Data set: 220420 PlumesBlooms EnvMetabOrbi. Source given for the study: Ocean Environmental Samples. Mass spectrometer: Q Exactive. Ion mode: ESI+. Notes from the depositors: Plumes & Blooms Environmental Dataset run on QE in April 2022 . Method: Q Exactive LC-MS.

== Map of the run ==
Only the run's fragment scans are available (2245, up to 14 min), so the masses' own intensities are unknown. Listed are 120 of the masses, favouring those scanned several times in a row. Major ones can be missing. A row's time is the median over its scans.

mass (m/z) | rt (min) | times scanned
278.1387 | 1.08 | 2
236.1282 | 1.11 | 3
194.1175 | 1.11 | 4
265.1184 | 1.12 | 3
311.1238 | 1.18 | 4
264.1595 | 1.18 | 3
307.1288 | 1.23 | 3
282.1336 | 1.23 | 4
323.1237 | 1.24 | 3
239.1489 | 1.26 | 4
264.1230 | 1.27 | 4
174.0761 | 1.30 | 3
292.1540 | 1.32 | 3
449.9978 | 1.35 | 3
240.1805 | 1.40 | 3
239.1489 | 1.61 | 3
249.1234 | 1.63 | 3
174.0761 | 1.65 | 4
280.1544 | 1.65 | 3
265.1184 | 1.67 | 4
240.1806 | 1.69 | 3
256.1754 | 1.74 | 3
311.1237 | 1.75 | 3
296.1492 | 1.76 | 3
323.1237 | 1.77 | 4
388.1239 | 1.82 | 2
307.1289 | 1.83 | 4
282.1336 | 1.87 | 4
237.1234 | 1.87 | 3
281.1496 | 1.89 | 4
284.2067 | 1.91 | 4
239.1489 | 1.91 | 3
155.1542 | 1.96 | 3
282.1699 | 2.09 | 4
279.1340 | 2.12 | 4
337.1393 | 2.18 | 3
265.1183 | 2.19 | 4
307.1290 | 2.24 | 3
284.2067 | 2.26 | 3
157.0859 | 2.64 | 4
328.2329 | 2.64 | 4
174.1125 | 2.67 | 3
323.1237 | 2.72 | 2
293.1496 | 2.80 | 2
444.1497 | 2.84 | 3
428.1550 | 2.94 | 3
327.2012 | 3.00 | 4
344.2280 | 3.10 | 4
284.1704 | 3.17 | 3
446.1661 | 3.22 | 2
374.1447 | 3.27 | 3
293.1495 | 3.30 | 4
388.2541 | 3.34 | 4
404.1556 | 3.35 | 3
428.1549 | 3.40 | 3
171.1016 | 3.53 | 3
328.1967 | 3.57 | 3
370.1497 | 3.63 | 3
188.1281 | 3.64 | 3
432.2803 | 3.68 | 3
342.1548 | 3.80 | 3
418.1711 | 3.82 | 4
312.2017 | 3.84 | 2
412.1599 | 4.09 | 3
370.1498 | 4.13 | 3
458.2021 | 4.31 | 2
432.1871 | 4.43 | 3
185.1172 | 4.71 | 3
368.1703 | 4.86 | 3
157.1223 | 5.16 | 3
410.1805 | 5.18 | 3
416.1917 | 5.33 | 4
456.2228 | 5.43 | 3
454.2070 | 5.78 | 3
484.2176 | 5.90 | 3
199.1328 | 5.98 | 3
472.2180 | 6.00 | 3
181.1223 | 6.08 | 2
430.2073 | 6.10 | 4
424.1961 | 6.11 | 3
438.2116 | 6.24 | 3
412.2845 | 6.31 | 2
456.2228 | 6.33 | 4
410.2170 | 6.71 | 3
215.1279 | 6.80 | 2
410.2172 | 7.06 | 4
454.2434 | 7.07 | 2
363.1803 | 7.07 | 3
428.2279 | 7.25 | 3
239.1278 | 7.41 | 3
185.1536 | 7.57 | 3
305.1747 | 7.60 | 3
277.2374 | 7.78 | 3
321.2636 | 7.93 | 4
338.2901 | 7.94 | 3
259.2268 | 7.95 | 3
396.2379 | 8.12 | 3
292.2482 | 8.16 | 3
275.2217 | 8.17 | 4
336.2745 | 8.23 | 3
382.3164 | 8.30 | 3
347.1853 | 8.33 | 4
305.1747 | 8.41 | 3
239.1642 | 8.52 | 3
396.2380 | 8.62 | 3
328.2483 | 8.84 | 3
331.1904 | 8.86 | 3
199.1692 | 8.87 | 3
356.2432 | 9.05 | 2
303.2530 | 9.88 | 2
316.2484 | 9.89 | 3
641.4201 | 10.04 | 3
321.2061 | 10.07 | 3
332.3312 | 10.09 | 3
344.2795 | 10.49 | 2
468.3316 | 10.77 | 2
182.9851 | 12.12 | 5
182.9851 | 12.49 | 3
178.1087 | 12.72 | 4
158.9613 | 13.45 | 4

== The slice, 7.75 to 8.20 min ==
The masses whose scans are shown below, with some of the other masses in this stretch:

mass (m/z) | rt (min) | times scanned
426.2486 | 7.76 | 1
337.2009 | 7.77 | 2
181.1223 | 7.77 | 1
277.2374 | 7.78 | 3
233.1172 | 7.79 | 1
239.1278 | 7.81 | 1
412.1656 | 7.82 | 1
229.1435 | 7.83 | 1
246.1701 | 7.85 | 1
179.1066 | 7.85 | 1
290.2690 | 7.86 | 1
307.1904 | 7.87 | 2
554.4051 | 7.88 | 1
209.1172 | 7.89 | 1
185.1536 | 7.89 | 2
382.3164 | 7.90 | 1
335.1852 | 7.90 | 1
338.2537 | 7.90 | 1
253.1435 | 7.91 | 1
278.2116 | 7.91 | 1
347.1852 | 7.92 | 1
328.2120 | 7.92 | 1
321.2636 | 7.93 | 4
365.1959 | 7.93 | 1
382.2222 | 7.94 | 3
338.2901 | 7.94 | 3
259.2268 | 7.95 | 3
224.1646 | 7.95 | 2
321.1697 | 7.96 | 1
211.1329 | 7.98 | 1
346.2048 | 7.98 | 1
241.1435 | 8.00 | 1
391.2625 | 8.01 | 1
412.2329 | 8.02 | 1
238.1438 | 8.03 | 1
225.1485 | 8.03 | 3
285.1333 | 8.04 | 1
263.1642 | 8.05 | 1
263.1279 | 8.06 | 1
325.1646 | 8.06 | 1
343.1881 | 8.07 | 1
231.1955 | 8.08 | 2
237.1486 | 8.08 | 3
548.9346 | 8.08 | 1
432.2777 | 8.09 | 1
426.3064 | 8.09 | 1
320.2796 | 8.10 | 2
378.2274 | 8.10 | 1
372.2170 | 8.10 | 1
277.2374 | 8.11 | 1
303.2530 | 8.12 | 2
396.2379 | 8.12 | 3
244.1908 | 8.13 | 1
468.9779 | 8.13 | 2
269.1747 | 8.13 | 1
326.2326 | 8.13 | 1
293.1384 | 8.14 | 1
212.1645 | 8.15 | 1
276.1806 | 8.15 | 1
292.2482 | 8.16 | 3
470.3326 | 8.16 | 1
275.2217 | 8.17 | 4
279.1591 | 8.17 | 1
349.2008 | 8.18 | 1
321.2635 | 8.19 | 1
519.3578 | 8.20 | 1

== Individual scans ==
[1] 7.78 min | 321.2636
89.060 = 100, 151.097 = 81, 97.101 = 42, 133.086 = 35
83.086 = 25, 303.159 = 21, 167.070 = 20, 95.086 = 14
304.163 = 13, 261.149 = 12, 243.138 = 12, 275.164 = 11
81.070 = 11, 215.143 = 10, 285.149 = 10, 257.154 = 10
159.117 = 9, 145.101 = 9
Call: Tentatively 2-[2-[2-(2-nonoxyethoxy)ethoxy]ethoxy]ethanol, CCCCCCCCCOCCOCCOCCOCCO or a related isomer (C17H36O5, [M+H]+). Confidence 0.51.
Annotated peaks: 81.070 = C6H9+; 83.086 = C6H11+; 95.086 = C7H11+; 97.101 = C7H13+; 145.101 = C11H13+; 151.097 = C6H15O4+ (loss of C11H22O); 159.117 = C12H15+

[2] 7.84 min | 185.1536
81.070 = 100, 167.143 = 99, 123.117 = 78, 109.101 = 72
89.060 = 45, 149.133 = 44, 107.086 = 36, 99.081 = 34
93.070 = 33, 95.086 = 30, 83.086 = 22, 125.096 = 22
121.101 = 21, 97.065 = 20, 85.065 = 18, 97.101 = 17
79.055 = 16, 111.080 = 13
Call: Likely formula C11H20O2 ([M+H]+, ion C11H21O2+). Confidence 0.93.
Annotated peaks: 79.055 = C6H7+; 81.070 = C6H9+ (loss of C5H12O2); 83.086 = C6H11+ (loss of C5H10O2); 85.065 = C5H9O+ (loss of C6H12O); 93.070 = C7H9+; 95.086 = C7H11+ (loss of C4H10O2); 97.065 = C6H9O+ (loss of C5H12O); 97.101 = C7H13+ (loss of C4H8O2); 99.081 = C6H11O+ (loss of C5H10O); 107.086 = C8H11+; 109.101 = C8H13+ (loss of C3H8O2); 111.080 = C7H11O+ (loss of C4H10O); 121.101 = C9H13+; 123.117 = C9H15+ (loss of C2H6O2); 125.096 = C8H13O+ (loss of C3H8O); 149.133 = C11H17+ (loss of 2 H2O); 167.143 = C11H19O+ (loss of H2O)

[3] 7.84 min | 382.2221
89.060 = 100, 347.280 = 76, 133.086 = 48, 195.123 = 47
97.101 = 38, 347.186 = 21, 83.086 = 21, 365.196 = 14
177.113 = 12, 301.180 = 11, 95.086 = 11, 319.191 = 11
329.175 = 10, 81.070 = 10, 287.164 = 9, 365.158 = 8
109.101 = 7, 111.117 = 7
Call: Likely formula C20H28O6 ([M+NH4]+, ion C20H32NO6+). Confidence 0.98.
Annotated peaks: 81.070 = C6H9+; 83.086 = C6H11+; 89.060 = C4H9O2+; 95.086 = C7H11+; 97.101 = C7H13+; 109.101 = C8H13+; 111.117 = C8H15+; 177.113 = C8H17O4+; 195.123 = C8H19O5+ (loss of C12H13NO); 287.164 = C18H23O3+; 301.180 = C19H25O3+; 319.191 = C19H27O4+ (loss of CH5NO2); 329.175 = C20H25O4+ (loss of 2 H2O + NH3); 347.186 = C20H27O5+ (loss of H2O + NH3); 365.196 = C20H29O6+ (loss of NH3)

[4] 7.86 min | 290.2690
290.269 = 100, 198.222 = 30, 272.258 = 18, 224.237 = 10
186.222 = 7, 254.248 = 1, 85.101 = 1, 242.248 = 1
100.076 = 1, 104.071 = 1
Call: Tentatively 2-(dodecylamino)-2-(hydroxymethyl)propane-1,3-diol, CCCCCCCCCCCCNC(CO)(CO)CO or a related isomer (C16H35NO3, [M+H]+). Confidence 0.66. Class: Organonitrogen compounds.
Annotated peaks: 186.222 = C12H28N+ (loss of C4H8O3); 198.222 = C13H28N+ (loss of C3H8O3); 224.237 = C15H30N+; 254.248 = C16H32NO+ (loss of 2 H2O); 272.258 = C16H34NO2+ (loss of H2O); 290.269 = C16H36NO3+ (precursor)

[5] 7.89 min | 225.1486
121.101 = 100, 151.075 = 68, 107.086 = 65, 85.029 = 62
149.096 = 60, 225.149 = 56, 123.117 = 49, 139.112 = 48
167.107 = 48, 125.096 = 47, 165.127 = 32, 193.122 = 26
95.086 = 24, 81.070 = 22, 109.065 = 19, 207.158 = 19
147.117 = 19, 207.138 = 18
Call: The ion is C13H21O3+. Confidence 1.00.
Annotated peaks: 81.070 = C6H9+ (loss of C7H12O3); 85.029 = C4H5O2+ (loss of C9H16O); 95.086 = C7H11+ (loss of C6H10O3); 107.086 = C8H11+ (loss of C5H10O3); 109.065 = C7H9O+ (loss of C6H12O2); 121.101 = C9H13+ (loss of C4H8O3); 123.117 = C9H15+ (loss of C4H6O3); 125.096 = C8H13O+ (loss of C5H8O2); 139.112 = C9H15O+ (loss of C4H6O2); 147.117 = C11H15+ (loss of C2H6O3); 149.096 = C10H13O+ (loss of C3H8O2); 151.075 = C9H11O2+ (loss of C4H10O); 165.127 = C11H17O+ (loss of C2H4O2); 167.107 = C10H15O2+ (loss of C3H6O); 193.122 = C12H17O2+ (loss of CH4O); 207.138 = C13H19O2+ (loss of H2O); 225.149 = C13H21O3+ (precursor)

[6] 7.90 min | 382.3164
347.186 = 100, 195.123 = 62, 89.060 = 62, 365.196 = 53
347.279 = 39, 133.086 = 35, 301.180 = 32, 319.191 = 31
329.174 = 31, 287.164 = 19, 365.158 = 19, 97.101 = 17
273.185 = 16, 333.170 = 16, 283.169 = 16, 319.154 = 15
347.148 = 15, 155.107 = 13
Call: Mass differences fit H2O + NH3 to 347.279. By mass alone: 155.107 C9H15O2+, 97.101 C7H13+, 89.060 C4H9O2+. Possible markers: 89.060 (polyethylene glycol unit).

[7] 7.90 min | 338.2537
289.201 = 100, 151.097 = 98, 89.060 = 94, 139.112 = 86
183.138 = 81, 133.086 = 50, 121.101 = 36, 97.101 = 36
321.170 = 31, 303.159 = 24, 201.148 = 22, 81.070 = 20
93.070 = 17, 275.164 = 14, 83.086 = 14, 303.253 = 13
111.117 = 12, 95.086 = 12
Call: Likely formula C16H32O6 ([M+NH4]+, ion C16H36NO6+). Confidence 0.97. Class: Fatty Acyls.
Annotated peaks: 81.070 = C6H9+; 83.086 = C6H11+; 89.060 = C4H9O2+; 93.070 = C7H9+; 95.086 = C7H11+; 97.101 = C7H13+; 111.117 = C8H15+; 121.101 = C9H13+; 139.112 = C9H15O+; 151.097 = C6H15O4+ (loss of C10H21NO2); 183.138 = C11H19O2+; 289.201 = C15H29O5+

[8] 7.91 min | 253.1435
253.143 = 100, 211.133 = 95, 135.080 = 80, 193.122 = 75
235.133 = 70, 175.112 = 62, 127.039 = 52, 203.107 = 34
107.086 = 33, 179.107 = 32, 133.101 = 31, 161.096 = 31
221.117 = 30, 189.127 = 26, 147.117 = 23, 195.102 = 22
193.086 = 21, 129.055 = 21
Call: The ion is C14H21O4+. Confidence 1.00.
Annotated peaks: 107.086 = C8H11+ (loss of C6H10O4); 127.039 = C6H7O3+ (loss of C8H14O); 129.055 = C6H9O3+ (loss of C8H12O); 135.080 = C9H11O+ (loss of C5H10O3); 147.117 = C11H15+ (loss of C3H6O4); 161.096 = C11H13O+ (loss of C3H8O3); 175.112 = C12H15O+ (loss of C2H6O3); 179.107 = C11H15O2+ (loss of C3H6O2); 189.127 = C13H17O+ (loss of CH2O2 + H2O); 193.086 = C11H13O3+ (loss of C3H8O); 193.122 = C12H17O2+ (loss of C2H4O2); 195.102 = C11H15O3+ (loss of C3H6O); 203.107 = C13H15O2+; 211.133 = C12H19O3+ (loss of C2H2O); 221.117 = C13H17O3+ (loss of CH4O); 235.133 = C14H19O3+ (loss of H2O); 253.143 = C14H21O4+ (precursor)

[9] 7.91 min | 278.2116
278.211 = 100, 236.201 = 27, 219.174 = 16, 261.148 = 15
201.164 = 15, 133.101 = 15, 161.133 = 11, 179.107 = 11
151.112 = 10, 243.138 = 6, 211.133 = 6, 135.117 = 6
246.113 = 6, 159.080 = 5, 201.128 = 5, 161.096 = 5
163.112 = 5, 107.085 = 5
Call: Likely formula C17H27NO2 ([M+H]+, ion C17H28NO2+). Confidence 0.87.
Annotated peaks: 107.085 = C8H11+ (loss of C9H17NO2); 135.117 = C10H15+ (loss of C7H13NO2); 151.112 = C10H15O+ (loss of C7H13NO); 161.096 = C11H13O+ (loss of C6H15NO); 161.133 = C12H17+ (loss of C5H11NO2); 163.112 = C11H15O+ (loss of C6H13NO); 179.107 = C11H15O2+ (loss of C6H13N); 201.128 = C14H17O+; 201.164 = C15H21+ (loss of C2H7NO2); 219.174 = C15H23O+ (loss of C2H5NO); 236.201 = C15H26NO+ (loss of C2H2O); 278.211 = C17H28NO2+ (precursor)

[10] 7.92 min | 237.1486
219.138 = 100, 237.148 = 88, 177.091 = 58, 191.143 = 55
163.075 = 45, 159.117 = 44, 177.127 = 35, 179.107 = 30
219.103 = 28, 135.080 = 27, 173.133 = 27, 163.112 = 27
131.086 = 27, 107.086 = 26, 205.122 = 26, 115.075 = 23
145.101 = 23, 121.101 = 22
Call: Likely formula C14H20O3 ([M+H]+, ion C14H21O3+). Confidence 0.84.
Annotated peaks: 107.086 = C8H11+ (loss of C6H10O3); 115.075 = C6H11O2+ (loss of C8H10O); 121.101 = C9H13+ (loss of C5H8O3); 131.086 = C10H11+ (loss of C4H10O3); 135.080 = C9H11O+ (loss of C5H10O2); 145.101 = C11H13+ (loss of C3H8O3); 159.117 = C12H15+ (loss of C2H6O3); 163.075 = C10H11O2+ (loss of C4H10O); 163.112 = C11H15O+ (loss of C3H6O2); 173.133 = C13H17+ (loss of CH2O2 + H2O); 177.091 = C11H13O2+ (loss of C3H8O); 177.127 = C12H17O+ (loss of C2H4O2); 179.107 = C11H15O2+ (loss of C3H6O); 191.143 = C13H19O+ (loss of CH2O2); 205.122 = C13H17O2+ (loss of CH4O); 219.138 = C14H19O2+ (loss of H2O); 237.148 = C14H21O3+ (precursor)

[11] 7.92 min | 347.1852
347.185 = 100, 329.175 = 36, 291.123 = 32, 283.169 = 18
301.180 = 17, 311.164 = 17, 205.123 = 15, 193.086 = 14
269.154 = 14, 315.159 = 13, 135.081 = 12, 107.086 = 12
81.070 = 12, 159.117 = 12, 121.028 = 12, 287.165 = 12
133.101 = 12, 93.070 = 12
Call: The ion is C20H27O5+. Confidence 1.00.
Annotated peaks: 81.070 = C6H9+; 93.070 = C7H9+; 107.086 = C8H11+; 121.028 = C7H5O2+; 135.081 = C9H11O+; 159.117 = C12H15+ (loss of C8H12O5); 193.086 = C11H13O3+ (loss of C9H14O2); 205.123 = C13H17O2+ (loss of C7H10O3); 269.154 = C18H21O2+ (loss of C2H6O3); 283.169 = C19H23O2+ (loss of CH2O2 + H2O); 287.165 = C18H23O3+ (loss of C2H4O2); 291.123 = C16H19O5+ (loss of C4H8); 301.180 = C19H25O3+ (loss of CH2O2); 311.164 = C20H23O3+ (loss of 2 H2O); 315.159 = C19H23O4+ (loss of CH4O); 329.175 = C20H25O4+ (loss of H2O); 347.185 = C20H27O5+ (precursor)

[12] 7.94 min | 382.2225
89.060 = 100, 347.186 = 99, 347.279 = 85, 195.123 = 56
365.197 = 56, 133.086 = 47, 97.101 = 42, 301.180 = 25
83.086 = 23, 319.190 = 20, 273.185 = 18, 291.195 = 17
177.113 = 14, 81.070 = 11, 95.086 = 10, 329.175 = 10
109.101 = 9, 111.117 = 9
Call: Likely formula C20H28O6 ([M+NH4]+, ion C20H32NO6+). Confidence 0.99.
Annotated peaks: 81.070 = C6H9+; 83.086 = C6H11+; 89.060 = C4H9O2+; 95.086 = C7H11+; 97.101 = C7H13+; 109.101 = C8H13+; 111.117 = C8H15+; 177.113 = C8H17O4+; 195.123 = C8H19O5+ (loss of C12H13NO); 273.185 = C18H25O2+ (loss of C2H7NO4); 291.195 = C18H27O3+ (loss of C2H5NO3); 301.180 = C19H25O3+; 319.190 = C19H27O4+ (loss of CH5NO2); 329.175 = C20H25O4+ (loss of 2 H2O + NH3); 347.186 = C20H27O5+ (loss of H2O + NH3); 365.197 = C20H29O6+ (loss of NH3)

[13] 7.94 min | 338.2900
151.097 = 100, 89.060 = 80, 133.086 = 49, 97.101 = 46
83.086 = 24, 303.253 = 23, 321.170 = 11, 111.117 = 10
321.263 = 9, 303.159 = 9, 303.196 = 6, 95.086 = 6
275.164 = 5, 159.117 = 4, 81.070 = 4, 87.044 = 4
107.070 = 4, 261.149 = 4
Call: Comes out with scan 1, and the two masses fit one molecule, C17H36O5, as [M+H]+ there and [M+NH4]+ here. Tentatively 2-[2-[2-(2-nonoxyethoxy)ethoxy]ethoxy]ethanol, CCCCCCCCCOCCOCCOCCOCCO or a related isomer (C17H36O5, [M+NH4]+). Confidence 0.51.
Annotated peaks: 81.070 = C6H9+; 83.086 = C6H11+; 87.044 = C4H7O2+; 95.086 = C7H11+; 97.101 = C7H13+; 107.070 = C4H11O3+; 111.117 = C8H15+; 151.097 = C6H15O4+ (loss of C11H25NO); 159.117 = C12H15+; 303.253 = C17H35O4+ (loss of H2O + NH3); 321.263 = C17H37O5+ (loss of NH3)

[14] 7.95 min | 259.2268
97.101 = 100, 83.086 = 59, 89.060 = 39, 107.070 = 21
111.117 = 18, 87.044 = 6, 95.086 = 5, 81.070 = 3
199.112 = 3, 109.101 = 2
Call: Likely formula C15H30O3 ([M+H]+, ion C15H31O3+). Confidence 0.97.
Annotated peaks: 83.086 = C6H11+ (loss of C9H20O3); 87.044 = C4H7O2+ (loss of C11H24O); 95.086 = C7H11+; 97.101 = C7H13+ (loss of C8H18O3); 107.070 = C4H11O3+ (loss of C11H20); 111.117 = C8H15+ (loss of C7H16O3)

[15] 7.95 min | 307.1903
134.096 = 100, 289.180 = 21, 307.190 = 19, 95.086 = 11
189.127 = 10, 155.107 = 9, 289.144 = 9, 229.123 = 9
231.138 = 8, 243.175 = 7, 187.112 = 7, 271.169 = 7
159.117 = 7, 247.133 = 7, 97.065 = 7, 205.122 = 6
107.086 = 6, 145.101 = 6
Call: The ion is C18H27O4+. Some main peaks are unassigned, so the spectrum may be mixed.

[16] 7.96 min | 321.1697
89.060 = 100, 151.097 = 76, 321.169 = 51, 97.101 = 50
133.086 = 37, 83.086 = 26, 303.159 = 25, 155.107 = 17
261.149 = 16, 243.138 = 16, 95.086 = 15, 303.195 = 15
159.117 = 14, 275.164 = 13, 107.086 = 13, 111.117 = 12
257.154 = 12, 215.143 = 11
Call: The ion is C18H25O5+. Confidence 0.99.
Annotated peaks: 83.086 = C6H11+; 95.086 = C7H11+; 97.101 = C7H13+; 107.086 = C8H11+; 111.117 = C8H15+; 151.097 = C6H15O4+ (loss of C12H10O); 155.107 = C9H15O2+ (loss of C9H10O3); 159.117 = C12H15+ (loss of C6H10O5); 215.143 = C15H19O+ (loss of C3H6O4); 243.138 = C16H19O2+ (loss of C2H6O3); 257.154 = C17H21O2+ (loss of CH2O2 + H2O); 261.149 = C16H21O3+ (loss of C2H4O2); 275.164 = C17H23O3+ (loss of CH2O2); 303.159 = C18H23O4+ (loss of H2O); 321.169 = C18H25O5+ (precursor)

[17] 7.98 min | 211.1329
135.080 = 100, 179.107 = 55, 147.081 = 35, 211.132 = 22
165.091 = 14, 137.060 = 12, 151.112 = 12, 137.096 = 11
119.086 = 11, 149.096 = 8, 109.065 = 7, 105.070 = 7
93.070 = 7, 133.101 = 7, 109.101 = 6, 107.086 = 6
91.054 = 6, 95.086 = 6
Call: The ion is C12H19O3+. Confidence 1.00.
Annotated peaks: 91.054 = C7H7+ (loss of C5H12O3); 93.070 = C7H9+ (loss of C5H10O3); 95.086 = C7H11+ (loss of C5H8O3); 105.070 = C8H9+ (loss of C4H10O3); 107.086 = C8H11+ (loss of C4H8O3); 109.065 = C7H9O+ (loss of C5H10O2); 109.101 = C8H13+ (loss of C4H6O3); 119.086 = C9H11+ (loss of C3H8O3); 135.080 = C9H11O+ (loss of C3H8O2); 137.060 = C8H9O2+ (loss of C4H10O); 137.096 = C9H13O+ (loss of C3H6O2); 147.081 = C10H11O+; 149.096 = C10H13O+ (loss of C2H6O2); 151.112 = C10H15O+ (loss of C2H4O2); 165.091 = C10H13O2+ (loss of C2H6O); 179.107 = C11H15O2+ (loss of CH4O); 211.132 = C12H19O3+ (precursor)

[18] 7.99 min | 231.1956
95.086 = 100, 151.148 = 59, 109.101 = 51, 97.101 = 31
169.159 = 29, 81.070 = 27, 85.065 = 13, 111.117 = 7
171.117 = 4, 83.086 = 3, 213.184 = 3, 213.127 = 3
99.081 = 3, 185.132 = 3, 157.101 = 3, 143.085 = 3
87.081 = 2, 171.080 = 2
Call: Likely formula C13H26O3 ([M+H]+, ion C13H27O3+). Confidence 0.95.
Annotated peaks: 81.070 = C6H9+; 85.065 = C5H9O+ (loss of C8H18O2); 95.086 = C7H11+; 97.101 = C7H13+ (loss of C6H14O3); 109.101 = C8H13+; 111.117 = C8H15+ (loss of C5H12O3); 151.148 = C11H19+; 169.159 = C11H21O+ (loss of C2H6O2)

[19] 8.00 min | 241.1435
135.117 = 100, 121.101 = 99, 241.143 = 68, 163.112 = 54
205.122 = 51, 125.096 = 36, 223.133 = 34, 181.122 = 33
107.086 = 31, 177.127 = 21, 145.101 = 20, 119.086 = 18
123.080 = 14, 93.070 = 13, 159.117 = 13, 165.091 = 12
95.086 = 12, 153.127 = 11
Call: Likely formula C13H20O4 ([M+H]+, ion C13H21O4+). Confidence 0.96.
Annotated peaks: 93.070 = C7H9+ (loss of C6H12O4); 95.086 = C7H11+ (loss of C6H10O4); 107.086 = C8H11+ (loss of C5H10O4); 119.086 = C9H11+ (loss of C4H10O4); 121.101 = C9H13+ (loss of C4H8O4); 123.080 = C8H11O+ (loss of C5H10O3); 125.096 = C8H13O+ (loss of C5H8O3); 135.117 = C10H15+ (loss of C3H6O4); 145.101 = C11H13+; 153.127 = C10H17O+ (loss of C3H4O3); 159.117 = C12H15+; 163.112 = C11H15O+ (loss of C2H6O3); 165.091 = C10H13O2+ (loss of C3H8O2); 177.127 = C12H17O+ (loss of CH2O2 + H2O); 181.122 = C11H17O2+ (loss of C2H4O2); 205.122 = C13H17O2+ (loss of 2 H2O); 223.133 = C13H19O3+ (loss of H2O); 241.143 = C13H21O4+ (precursor)

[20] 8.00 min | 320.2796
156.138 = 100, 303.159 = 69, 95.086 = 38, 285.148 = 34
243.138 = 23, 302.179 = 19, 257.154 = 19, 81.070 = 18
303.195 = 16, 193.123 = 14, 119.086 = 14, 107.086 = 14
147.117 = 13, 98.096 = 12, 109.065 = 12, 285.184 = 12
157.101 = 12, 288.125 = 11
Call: Ion formula probably C17H38NO4+. Confidence 0.57.
Annotated peaks: 81.070 = C6H9+; 95.086 = C7H11+; 98.096 = C6H12N+; 107.086 = C8H11+; 109.065 = C7H9O+; 119.086 = C9H11+; 147.117 = C11H15+; 156.138 = C9H18NO+

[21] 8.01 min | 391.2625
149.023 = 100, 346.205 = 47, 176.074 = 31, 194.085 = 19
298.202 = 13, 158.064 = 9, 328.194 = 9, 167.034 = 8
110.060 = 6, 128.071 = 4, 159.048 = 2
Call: Candidate ion formulas, none certain: C19H39N2O4S+ 0.74. Top candidate: [M+H]+ of C19H38N2O4S. Under C19H39N2O4S+: fragment formulas: 346.205 C17H32NO4S+, 328.194 C17H30NO3S+, 298.202 C16H28NO4+, 194.085 C7H16NO3S+, 176.074 C7H14NO2S+, 167.034 C8H7O4+, 158.064 C7H12NOS+, 149.023 C8H5O3+, 128.071 C6H10NO2+, 110.060 C6H8NO+. Mass differences fit C2H7N to 346.205.

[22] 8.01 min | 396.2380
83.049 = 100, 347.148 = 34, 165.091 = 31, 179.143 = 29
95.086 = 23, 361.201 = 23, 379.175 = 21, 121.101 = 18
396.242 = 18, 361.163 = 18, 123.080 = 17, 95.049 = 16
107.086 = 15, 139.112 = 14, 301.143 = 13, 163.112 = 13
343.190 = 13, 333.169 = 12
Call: The ion is C21H34NO6+. Confidence 1.00.
Annotated peaks: 83.049 = C5H7O+; 95.049 = C6H7O+; 95.086 = C7H11+; 107.086 = C8H11+; 121.101 = C9H13+; 123.080 = C8H11O+; 139.112 = C9H15O+; 163.112 = C11H15O+; 165.091 = C10H13O2+; 179.143 = C12H19O+; 301.143 = C18H21O4+; 333.169 = C19H25O5+; 343.190 = C21H27O4+ (loss of 2 H2O + NH3); 361.201 = C21H29O5+ (loss of H2O + NH3); 396.242 = C21H34NO6+ (precursor)

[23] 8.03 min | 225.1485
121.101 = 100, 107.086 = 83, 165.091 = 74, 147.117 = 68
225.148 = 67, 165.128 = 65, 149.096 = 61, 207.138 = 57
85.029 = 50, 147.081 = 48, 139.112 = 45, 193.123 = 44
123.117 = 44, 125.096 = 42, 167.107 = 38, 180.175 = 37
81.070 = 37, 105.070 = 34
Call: Likely formula C13H20O3 ([M+H]+, ion C13H21O3+). Confidence 0.77.
Annotated peaks: 81.070 = C6H9+ (loss of C7H12O3); 85.029 = C4H5O2+ (loss of C9H16O); 105.070 = C8H9+ (loss of C5H12O3); 107.086 = C8H11+ (loss of C5H10O3); 121.101 = C9H13+ (loss of C4H8O3); 123.117 = C9H15+ (loss of C4H6O3); 125.096 = C8H13O+ (loss of C5H8O2); 139.112 = C9H15O+ (loss of C4H6O2); 147.081 = C10H11O+; 147.117 = C11H15+ (loss of C2H6O3); 149.096 = C10H13O+ (loss of C3H8O2); 165.091 = C10H13O2+ (loss of C3H8O); 165.128 = C11H17O+ (loss of C2H4O2); 167.107 = C10H15O2+ (loss of C3H6O); 193.123 = C12H17O2+ (loss of CH4O); 207.138 = C13H19O2+ (loss of H2O); 225.148 = C13H21O3+ (precursor)

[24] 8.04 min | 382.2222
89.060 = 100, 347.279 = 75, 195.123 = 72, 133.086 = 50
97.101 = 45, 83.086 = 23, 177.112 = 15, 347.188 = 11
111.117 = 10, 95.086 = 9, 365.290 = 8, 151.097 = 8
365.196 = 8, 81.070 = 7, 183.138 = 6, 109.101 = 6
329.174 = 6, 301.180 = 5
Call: Likely formula C20H28O6 ([M+NH4]+, ion C20H32NO6+). Confidence 0.97.
Annotated peaks: 81.070 = C6H9+; 83.086 = C6H11+; 89.060 = C4H9O2+; 95.086 = C7H11+; 97.101 = C7H13+; 109.101 = C8H13+; 111.117 = C8H15+; 151.097 = C6H15O4+; 177.112 = C8H17O4+; 183.138 = C11H19O2+ (loss of C9H13NO4); 195.123 = C8H19O5+ (loss of C12H13NO); 301.180 = C19H25O3+; 329.174 = C20H25O4+ (loss of 2 H2O + NH3); 365.196 = C20H29O6+ (loss of NH3)

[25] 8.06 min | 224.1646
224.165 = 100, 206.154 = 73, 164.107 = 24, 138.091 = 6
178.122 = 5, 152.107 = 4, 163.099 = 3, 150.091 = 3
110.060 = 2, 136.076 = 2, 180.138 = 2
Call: Likely formula C13H21NO2 ([M+H]+, ion C13H22NO2+). Confidence 0.85.
Annotated peaks: 138.091 = C8H12NO+ (loss of C5H10O); 152.107 = C9H14NO+ (loss of C4H8O); 164.107 = C10H14NO+ (loss of C3H8O); 178.122 = C11H16NO+ (loss of C2H6O); 206.154 = C13H20NO+ (loss of H2O); 224.165 = C13H22NO2+ (precursor)

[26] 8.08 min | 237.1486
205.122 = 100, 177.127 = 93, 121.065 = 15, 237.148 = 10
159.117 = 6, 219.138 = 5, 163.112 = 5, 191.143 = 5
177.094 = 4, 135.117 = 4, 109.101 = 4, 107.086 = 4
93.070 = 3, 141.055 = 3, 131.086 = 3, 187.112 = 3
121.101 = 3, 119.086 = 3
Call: Level 3: related to the [M+H]+ ion of 2,6-Dimethoxy-4-methylphenol, COc1cc(C)cc(OC)c1O, with +C5H8 (+68.0626 Da). That gives C14H20O3 ([M+H]+). The formula is firmer than the structure.
Annotated peaks: 135.117 = C10H15+ (loss of C4H6O3); 159.117 = C12H15+ (loss of C2H6O3); 163.112 = C11H15O+ (loss of C3H6O2); 177.127 = C12H17O+ (loss of C2H4O2); 205.122 = C13H17O2+ (loss of CH4O); 237.148 = C14H21O3+ (precursor)

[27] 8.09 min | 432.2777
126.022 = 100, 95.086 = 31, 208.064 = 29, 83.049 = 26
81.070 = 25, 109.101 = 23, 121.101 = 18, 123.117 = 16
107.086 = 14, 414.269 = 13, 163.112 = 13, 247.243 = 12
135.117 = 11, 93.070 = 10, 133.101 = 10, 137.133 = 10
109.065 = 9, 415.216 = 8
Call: Likely formula C22H41NO5S ([M+H]+, ion C22H42NO5S+). Confidence 0.81.
Annotated peaks: 81.070 = C6H9+; 83.049 = C5H7O+; 93.070 = C7H9+; 95.086 = C7H11+; 107.086 = C8H11+; 109.065 = C7H9O+; 109.101 = C8H13+; 121.101 = C9H13+; 123.117 = C9H15+; 126.022 = C2H8NO3S+; 135.117 = C10H15+; 137.133 = C10H17+; 163.112 = C11H15O+; 208.064 = C7H14NO4S+; 247.243 = C18H31+ (loss of C4H11NO5S)

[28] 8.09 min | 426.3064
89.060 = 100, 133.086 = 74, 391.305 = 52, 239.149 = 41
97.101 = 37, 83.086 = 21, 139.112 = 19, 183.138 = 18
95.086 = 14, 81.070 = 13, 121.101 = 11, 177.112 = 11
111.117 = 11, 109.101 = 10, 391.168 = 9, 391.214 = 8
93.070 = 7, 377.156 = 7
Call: By mass alone: 139.112 C9H15O+, 121.101 C9H13+, 111.117 C8H15+, 109.101 C8H13+, 97.101 C7H13+, 95.086 C7H11+, 93.070 C7H9+, 89.060 C4H9O2+, 83.086 C6H11+, 81.070 C6H9+. Possible markers: 89.060 (polyethylene glycol unit).

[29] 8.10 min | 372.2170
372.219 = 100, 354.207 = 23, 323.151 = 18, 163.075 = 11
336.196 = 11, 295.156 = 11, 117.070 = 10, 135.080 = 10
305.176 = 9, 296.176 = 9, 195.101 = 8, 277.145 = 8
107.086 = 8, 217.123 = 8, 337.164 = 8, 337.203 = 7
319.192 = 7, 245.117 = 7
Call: The ion is C22H30NO4+. Confidence 0.97.
Annotated peaks: 107.086 = C8H11+; 117.070 = C9H9+; 135.080 = C9H11O+; 163.075 = C10H11O2+; 195.101 = C11H15O3+ (loss of C11H15NO); 217.123 = C14H17O2+ (loss of C8H13NO2); 245.117 = C15H17O3+ (loss of C7H13NO); 319.192 = C22H25NO+•; 336.196 = C22H26NO2+ (loss of 2 H2O); 337.203 = C22H27NO2+•; 354.207 = C22H28NO3+ (loss of H2O); 372.219 = C22H30NO4+ (precursor)

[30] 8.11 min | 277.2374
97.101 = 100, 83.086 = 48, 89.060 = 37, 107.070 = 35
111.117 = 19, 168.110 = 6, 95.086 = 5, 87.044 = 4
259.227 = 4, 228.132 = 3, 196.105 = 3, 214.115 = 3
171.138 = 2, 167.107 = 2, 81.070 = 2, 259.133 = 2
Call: Likely formula C15H32O4 ([M+H]+, ion C15H33O4+). Confidence 0.98.
Ranked candidates for C15H32O4 [M+H]+: OCCCCCCCCCCCOCCOCCO (in silico), p=0.07; 1-[2-(2-hydroxyethoxy)ethoxy]undecan-2-ol, CCCCCCCCCC(O)COCCOCCO, p=0.06; other, p=0.87
Annotated peaks: 83.086 = C6H11+; 87.044 = C4H7O2+; 95.086 = C7H11+; 97.101 = C7H13+; 107.070 = C4H11O3+ (loss of C11H22O); 111.117 = C8H15+; 259.227 = C15H31O3+ (loss of H2O)

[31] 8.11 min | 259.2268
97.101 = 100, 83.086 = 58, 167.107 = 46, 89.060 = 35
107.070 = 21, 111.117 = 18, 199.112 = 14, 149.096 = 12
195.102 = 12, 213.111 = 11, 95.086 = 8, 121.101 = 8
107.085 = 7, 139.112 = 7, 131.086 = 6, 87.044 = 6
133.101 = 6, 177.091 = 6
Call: Likely formula C15H30O3 ([M+H]+, ion C15H31O3+). Confidence 0.94.
Annotated peaks: 83.086 = C6H11+ (loss of C9H20O3); 87.044 = C4H7O2+ (loss of C11H24O); 95.086 = C7H11+; 97.101 = C7H13+ (loss of C8H18O3); 107.070 = C4H11O3+ (loss of C11H20); 107.085 = C8H11+; 111.117 = C8H15+ (loss of C7H16O3); 121.101 = C9H13+; 139.112 = C9H15O+

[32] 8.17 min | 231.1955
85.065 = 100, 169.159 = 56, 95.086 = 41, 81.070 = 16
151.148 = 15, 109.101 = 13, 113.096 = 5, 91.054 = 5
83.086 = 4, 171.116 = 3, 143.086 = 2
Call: Likely formula C13H26O3 ([M+H]+, ion C13H27O3+). Confidence 0.94.
Annotated peaks: 81.070 = C6H9+; 83.086 = C6H11+ (loss of C7H16O3); 85.065 = C5H9O+ (loss of C8H18O2); 91.054 = C7H7+; 95.086 = C7H11+; 109.101 = C8H13+; 113.096 = C7H13O+ (loss of C6H14O2); 151.148 = C11H19+; 169.159 = C11H21O+ (loss of C2H6O2)

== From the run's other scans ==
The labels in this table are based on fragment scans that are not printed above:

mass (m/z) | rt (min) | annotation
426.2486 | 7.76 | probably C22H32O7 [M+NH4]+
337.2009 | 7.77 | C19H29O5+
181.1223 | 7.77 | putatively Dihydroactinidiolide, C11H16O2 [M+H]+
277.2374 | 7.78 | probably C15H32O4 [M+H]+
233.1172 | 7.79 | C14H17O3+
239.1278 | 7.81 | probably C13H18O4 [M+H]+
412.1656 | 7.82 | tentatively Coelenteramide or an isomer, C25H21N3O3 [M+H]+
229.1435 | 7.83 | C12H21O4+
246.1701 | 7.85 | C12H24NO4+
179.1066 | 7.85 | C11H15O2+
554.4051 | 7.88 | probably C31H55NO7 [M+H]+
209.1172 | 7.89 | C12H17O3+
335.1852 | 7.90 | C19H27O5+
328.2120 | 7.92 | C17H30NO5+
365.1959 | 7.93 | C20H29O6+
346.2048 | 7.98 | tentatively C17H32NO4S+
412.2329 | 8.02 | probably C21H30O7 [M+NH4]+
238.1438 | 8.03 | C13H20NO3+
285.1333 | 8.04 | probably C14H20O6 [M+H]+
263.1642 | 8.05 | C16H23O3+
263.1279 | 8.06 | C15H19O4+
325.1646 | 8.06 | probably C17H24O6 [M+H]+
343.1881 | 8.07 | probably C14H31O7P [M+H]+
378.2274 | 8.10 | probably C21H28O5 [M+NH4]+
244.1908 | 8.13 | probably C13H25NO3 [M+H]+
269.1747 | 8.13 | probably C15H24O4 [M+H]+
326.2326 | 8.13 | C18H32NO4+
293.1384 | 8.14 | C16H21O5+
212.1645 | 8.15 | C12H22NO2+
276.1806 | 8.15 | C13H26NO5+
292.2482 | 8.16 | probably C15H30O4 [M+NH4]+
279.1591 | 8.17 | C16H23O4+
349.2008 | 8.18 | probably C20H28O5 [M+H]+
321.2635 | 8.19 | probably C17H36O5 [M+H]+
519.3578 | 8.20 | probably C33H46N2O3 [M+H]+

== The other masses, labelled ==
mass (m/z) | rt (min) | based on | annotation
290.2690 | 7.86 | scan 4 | tentatively 2-(dodecylamino)-2-(hydroxymethyl)propane-1,3-diol or an isomer, C16H35NO3 [M+H]+, usually a lab contaminant
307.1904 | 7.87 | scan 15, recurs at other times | probably C18H27O4+ (the spectrum may be mixed) (perhaps background, or a peak's tail)
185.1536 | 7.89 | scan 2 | probably C11H20O2 [M+H]+
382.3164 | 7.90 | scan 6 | unassigned
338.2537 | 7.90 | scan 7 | probably C16H32O6 [M+NH4]+
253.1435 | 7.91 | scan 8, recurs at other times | C14H21O4+ (perhaps background, or a peak's tail)
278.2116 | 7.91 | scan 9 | probably C17H27NO2 [M+H]+
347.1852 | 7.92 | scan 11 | C20H27O5+
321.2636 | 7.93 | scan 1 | tentatively 2-[2-[2-(2-nonoxyethoxy)ethoxy]ethoxy]ethanol or an isomer, C17H36O5 [M+H]+, usually a lab contaminant
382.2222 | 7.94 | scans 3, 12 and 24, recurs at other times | probably C20H28O6 [M+NH4]+ (perhaps background, or a peak's tail)
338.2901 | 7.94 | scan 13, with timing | probably [M+NH4]+ of the molecule that gives 321.2636 (C17H36O5), usually a lab contaminant
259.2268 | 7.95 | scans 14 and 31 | probably C15H30O3 [M+H]+
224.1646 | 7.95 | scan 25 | probably C13H21NO2 [M+H]+
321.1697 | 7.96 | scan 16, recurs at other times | C18H25O5+ (perhaps background, or a peak's tail)
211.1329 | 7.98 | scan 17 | C12H19O3+
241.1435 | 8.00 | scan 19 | probably C13H20O4 [M+H]+
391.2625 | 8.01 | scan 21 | unassigned
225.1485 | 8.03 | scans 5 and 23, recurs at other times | probably C13H20O3 [M+H]+ (perhaps background, or a peak's tail)
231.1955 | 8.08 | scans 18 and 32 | probably C13H26O3 [M+H]+
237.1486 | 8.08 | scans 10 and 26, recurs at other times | probably C14H20O3 [M+H]+ (perhaps background, or a peak's tail)
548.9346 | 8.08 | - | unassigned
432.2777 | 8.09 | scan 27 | probably C22H41NO5S [M+H]+
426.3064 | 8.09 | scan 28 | unassigned
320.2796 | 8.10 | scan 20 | tentatively C17H38NO4+
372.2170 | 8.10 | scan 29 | C22H30NO4+
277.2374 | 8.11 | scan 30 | probably C15H32O4 [M+H]+
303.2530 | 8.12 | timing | probably [M+H-H2O]+ of the molecule that gives 321.2635 (C17H36O5)
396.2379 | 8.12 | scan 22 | C21H34NO6+
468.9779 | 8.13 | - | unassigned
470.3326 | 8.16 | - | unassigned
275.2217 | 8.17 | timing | probably [M+H]+ of the molecule that gives 292.2482 (C15H30O4)

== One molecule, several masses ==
- At 7.93 min, 2 masses probably come from one molecule, tentatively 2-[2-[2-(2-nonoxyethoxy)ethoxy]ethoxy]ethanol or an isomer (C17H36O5), usually a lab contaminant: 321.2636 [M+H]+ and 338.2901 [M+NH4]+.
- At 8.16 min, 2 masses probably come from one molecule, C15H30O4: 292.2482 [M+NH4]+ and 275.2217 [M+H]+.
- At 8.19 min, 2 masses probably come from one molecule, C17H36O5: 321.2635 [M+H]+ and 303.2530 [M+H-H2O]+.